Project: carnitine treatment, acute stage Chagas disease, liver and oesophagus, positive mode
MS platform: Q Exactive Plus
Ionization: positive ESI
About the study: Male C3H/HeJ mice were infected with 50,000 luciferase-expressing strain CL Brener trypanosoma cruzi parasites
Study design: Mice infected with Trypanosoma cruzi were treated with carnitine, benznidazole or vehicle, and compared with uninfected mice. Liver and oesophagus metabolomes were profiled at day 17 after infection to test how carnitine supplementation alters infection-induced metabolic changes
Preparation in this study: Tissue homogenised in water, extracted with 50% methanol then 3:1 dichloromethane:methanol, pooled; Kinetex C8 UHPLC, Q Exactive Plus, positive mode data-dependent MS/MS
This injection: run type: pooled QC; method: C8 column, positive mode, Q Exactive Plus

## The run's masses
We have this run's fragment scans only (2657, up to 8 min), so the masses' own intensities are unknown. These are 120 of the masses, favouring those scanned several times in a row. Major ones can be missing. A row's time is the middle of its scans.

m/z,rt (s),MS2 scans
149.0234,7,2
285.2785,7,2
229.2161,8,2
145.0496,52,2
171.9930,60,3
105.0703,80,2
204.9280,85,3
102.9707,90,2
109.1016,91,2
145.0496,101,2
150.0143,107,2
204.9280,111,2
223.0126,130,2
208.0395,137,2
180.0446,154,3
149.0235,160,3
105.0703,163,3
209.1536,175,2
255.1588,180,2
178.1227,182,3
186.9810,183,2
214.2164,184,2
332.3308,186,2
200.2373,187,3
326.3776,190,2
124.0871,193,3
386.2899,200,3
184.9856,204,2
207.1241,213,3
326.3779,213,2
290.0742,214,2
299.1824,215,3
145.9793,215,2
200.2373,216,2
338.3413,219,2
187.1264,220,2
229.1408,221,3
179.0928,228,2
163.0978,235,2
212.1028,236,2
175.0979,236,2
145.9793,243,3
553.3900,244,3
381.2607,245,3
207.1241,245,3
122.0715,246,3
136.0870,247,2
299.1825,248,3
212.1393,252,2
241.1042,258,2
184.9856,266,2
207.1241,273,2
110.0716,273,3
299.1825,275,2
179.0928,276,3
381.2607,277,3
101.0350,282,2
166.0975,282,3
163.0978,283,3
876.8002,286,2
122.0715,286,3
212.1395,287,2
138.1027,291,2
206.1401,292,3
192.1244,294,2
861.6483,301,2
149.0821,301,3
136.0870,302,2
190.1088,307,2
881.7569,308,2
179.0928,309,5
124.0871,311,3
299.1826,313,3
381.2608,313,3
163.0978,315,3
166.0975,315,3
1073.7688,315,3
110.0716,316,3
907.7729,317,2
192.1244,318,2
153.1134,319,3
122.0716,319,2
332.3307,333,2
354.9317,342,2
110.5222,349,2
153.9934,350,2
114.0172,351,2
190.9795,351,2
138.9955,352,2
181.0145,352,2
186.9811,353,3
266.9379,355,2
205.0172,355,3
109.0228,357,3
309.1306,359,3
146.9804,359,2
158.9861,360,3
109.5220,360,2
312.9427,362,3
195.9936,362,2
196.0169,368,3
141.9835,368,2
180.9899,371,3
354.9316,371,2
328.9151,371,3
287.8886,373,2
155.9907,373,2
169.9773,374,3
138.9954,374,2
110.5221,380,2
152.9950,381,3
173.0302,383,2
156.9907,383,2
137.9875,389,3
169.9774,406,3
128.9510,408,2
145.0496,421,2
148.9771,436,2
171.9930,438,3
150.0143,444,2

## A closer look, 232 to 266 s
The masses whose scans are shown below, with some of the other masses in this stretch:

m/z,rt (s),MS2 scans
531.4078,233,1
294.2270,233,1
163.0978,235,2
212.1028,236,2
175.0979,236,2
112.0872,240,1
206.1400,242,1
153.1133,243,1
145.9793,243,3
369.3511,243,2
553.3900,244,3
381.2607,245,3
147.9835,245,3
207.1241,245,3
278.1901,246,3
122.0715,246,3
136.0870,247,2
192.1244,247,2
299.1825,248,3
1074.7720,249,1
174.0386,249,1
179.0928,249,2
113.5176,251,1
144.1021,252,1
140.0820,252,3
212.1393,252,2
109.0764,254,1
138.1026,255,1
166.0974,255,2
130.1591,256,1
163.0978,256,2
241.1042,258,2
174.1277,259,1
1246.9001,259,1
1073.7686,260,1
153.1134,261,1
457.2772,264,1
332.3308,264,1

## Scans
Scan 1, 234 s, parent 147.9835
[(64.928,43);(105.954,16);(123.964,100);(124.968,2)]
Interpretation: Likely inorganic or metal-containing ion. Estimated probability 0.80.

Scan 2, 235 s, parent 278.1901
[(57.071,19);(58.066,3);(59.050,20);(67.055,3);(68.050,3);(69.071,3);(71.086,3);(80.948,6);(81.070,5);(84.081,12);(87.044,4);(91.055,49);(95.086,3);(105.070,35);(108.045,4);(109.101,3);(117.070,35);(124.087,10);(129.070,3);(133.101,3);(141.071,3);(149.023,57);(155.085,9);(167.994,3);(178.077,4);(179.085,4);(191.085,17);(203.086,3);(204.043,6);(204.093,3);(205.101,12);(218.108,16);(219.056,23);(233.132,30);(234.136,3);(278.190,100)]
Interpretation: Precursor loses C2H7N to 233.132. Fragment formulas: 117.070 C9H9+, 105.070 C8H9+, 91.055 C7H7+. Composition C20H24N+; not identified further. Estimated probability 1.00.

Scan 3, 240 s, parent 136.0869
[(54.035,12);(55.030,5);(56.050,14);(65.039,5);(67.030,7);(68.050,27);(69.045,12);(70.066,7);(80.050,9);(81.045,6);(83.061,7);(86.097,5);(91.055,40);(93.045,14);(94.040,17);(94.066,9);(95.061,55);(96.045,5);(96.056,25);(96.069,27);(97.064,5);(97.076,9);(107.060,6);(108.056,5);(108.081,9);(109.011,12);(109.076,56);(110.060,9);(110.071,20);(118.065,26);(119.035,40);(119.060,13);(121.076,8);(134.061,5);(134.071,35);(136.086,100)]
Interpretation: Fragment formulas: 110.071 C5H8N3+, 109.076 C6H9N2+, 96.056 C4H6N3+, 95.061 C5H7N2+, 94.040 C4H4N3+, 68.050 C4H6N+. Composition C7H10N3+; not identified further. Estimated probability 1.00.

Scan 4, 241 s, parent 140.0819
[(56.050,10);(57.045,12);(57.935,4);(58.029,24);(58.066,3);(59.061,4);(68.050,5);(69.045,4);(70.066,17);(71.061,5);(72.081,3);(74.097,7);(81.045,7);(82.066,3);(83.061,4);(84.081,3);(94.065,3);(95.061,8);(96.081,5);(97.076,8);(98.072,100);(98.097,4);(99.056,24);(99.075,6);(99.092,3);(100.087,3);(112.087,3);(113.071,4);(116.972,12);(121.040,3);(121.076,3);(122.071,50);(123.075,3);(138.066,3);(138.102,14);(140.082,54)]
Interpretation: Fragments: 122.071 C6H8N3+, 99.056 C4H7N2O+, 98.072 C4H8N3+. Composition C6H10N3O+; not identified further. Estimated probability 0.99.

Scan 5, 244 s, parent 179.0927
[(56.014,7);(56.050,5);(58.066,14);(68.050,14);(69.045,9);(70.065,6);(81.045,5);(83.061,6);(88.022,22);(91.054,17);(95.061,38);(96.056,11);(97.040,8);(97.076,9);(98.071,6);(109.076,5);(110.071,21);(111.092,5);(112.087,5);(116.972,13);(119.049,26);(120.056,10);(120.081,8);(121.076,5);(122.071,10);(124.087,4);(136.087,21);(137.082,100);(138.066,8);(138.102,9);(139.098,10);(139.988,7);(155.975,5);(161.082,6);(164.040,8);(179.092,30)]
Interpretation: Assigned product ions: 137.082 C6H9N4+, 136.087 C7H10N3+, 110.071 C5H8N3+, 95.061 C5H7N2+. Composition C8H11N4O+; not identified further. Estimated probability 0.99.

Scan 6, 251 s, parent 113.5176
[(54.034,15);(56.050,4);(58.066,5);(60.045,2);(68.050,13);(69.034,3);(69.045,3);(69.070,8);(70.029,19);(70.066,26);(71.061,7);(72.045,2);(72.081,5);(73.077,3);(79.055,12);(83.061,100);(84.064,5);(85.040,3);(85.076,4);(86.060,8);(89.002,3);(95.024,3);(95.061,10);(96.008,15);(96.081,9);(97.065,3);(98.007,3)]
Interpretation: No formula scored well. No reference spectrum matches.

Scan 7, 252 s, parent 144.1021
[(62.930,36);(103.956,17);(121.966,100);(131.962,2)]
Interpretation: Ion formula probably C7H14NO2+. Much of the strong signal is not assigned to this ion.

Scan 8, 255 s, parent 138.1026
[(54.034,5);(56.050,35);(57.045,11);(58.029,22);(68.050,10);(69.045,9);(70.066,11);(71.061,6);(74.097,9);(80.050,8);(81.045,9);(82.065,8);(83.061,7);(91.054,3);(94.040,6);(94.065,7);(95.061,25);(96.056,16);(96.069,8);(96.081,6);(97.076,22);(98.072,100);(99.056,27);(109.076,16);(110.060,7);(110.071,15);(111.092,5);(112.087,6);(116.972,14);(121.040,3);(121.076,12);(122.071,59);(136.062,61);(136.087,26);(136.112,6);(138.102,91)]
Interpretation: Assigned ions: 122.071 C6H8N3+, 98.072 C4H8N3+. Composition C7H12N3+; not identified further. Estimated probability 0.99.

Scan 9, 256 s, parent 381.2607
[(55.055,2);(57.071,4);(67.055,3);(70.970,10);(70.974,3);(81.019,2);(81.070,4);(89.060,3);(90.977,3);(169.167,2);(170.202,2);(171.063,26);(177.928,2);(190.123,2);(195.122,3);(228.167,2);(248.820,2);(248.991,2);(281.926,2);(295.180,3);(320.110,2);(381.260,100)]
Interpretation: By mass alone: 89.060 C4H9O2+, 81.070 C6H9+, 67.055 C5H7+, 57.071 C4H9+, 55.055 C4H7+. No formula scored well. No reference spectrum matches.

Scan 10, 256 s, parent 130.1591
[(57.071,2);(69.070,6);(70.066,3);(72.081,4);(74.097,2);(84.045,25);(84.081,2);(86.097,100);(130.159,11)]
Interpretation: Assigned ions: 86.097 C5H12N+, 72.081 C4H10N+, 69.070 C5H9+. Composition C8H20N+; not identified further. Estimated probability 0.98. Likely class: Organonitrogen compounds.

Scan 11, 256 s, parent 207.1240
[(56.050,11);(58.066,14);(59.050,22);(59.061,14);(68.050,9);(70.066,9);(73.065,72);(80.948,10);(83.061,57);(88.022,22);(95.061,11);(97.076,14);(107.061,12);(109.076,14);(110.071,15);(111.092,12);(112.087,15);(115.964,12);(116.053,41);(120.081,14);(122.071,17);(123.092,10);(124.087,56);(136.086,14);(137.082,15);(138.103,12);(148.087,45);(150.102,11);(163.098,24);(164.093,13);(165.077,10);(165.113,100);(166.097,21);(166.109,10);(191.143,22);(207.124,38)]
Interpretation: Fragments: 165.113 C8H13N4+, 83.061 C4H7N2+, 73.065 C4H9O+. Ion formula probably C10H15N4O+. Estimated probability 0.86.

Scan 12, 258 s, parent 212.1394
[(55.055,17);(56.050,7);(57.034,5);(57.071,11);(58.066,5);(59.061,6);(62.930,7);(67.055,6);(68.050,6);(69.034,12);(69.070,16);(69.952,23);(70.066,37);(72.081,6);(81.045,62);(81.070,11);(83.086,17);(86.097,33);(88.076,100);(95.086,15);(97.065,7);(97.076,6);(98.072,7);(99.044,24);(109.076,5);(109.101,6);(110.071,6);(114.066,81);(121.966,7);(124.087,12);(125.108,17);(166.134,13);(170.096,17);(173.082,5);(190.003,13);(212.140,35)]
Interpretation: Precursor loses CH2O2 to 166.134. Fragments: 114.066 C4H8N3O+, 88.076 C4H10NO+. Ion formula probably C10H18N3O2+. Estimated probability 0.78.
Ranked candidates for C10H17N3O2 [M+H]+:
7% 2-(1H-imidazol-5-ylmethylamino)-4-methylpentanoic acid, CC(C)CC(NCc1cnc[nH]1)C(=O)O
3% CCC(C)C(NCc1cnc[nH]1)C(=O)O (in silico)
90% not listed

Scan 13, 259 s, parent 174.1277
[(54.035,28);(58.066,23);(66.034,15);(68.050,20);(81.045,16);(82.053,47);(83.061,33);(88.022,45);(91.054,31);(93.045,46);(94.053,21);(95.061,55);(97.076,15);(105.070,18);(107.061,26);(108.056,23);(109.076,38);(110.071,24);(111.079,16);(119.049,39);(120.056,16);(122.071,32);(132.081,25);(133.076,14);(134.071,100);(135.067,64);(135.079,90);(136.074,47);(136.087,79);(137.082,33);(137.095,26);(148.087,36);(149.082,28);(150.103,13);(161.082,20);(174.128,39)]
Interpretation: Precursor loses C3H6 to 132.081. Ion formula probably C12H16N+. This scan alone may not settle the call. Much of the strong signal is not assigned to this ion.

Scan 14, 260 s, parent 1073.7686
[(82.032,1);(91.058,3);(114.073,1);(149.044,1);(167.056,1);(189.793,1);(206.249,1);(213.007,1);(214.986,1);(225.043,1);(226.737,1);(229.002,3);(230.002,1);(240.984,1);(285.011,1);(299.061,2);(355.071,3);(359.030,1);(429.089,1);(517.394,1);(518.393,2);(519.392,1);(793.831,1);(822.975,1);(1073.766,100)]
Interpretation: Likely siloxane background ion. This scan alone may not settle the call. Estimated probability 0.93.

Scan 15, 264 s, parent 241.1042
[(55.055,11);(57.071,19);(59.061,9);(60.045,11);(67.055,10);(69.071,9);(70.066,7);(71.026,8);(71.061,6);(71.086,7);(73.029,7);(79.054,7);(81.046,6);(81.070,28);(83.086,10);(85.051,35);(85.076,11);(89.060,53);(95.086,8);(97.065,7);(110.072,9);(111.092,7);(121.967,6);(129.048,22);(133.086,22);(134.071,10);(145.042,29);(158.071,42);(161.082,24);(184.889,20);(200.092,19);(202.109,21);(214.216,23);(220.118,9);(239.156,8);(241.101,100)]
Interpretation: By mass alone: 158.071 C9H8N3+, 133.086 C6H13O3+, 89.060 C4H9O2+, 81.070 C6H9+, 57.071 C4H9+. Commonly read as 133.086 (polyethylene glycol unit), 89.060 (polyethylene glycol unit), though other structures fit. No formula scored well. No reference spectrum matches.

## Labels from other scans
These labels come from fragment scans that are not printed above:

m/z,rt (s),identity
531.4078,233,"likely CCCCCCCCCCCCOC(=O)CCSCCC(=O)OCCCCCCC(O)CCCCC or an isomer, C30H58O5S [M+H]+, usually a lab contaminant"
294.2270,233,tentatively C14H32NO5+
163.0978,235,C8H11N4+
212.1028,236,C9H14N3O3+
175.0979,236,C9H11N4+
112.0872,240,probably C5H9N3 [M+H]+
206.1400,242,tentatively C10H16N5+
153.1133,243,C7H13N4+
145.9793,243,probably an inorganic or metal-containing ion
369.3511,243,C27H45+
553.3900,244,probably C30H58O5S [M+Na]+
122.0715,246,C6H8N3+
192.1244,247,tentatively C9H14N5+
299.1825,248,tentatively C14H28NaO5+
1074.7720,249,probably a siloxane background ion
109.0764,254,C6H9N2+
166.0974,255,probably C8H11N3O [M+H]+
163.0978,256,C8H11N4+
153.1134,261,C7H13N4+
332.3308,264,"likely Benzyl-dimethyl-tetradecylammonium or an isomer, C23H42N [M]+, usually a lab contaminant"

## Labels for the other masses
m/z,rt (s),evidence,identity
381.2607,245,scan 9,unknown
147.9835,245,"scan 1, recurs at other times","probably an inorganic or metal-containing ion (perhaps background, or a peak's tail)"
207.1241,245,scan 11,tentatively C10H15N4O+
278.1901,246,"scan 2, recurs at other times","C20H24N+ (perhaps background, or a peak's tail)"
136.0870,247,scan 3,C7H10N3+
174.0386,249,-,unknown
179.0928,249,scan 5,C8H11N4O+
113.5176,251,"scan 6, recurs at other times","unknown (perhaps background, or a peak's tail)"
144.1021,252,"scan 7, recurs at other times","tentatively C7H14NO2+ (the spectrum may be mixed) (perhaps background, or a peak's tail)"
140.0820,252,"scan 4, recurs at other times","C6H10N3O+ (perhaps background, or a peak's tail)"
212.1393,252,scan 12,tentatively C10H18N3O2+
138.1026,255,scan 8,C7H12N3+
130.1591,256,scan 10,C8H20N+
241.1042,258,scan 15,unknown
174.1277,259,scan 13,tentatively C12H16N+ (the spectrum may be mixed)
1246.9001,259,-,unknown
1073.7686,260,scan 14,probably a siloxane background ion
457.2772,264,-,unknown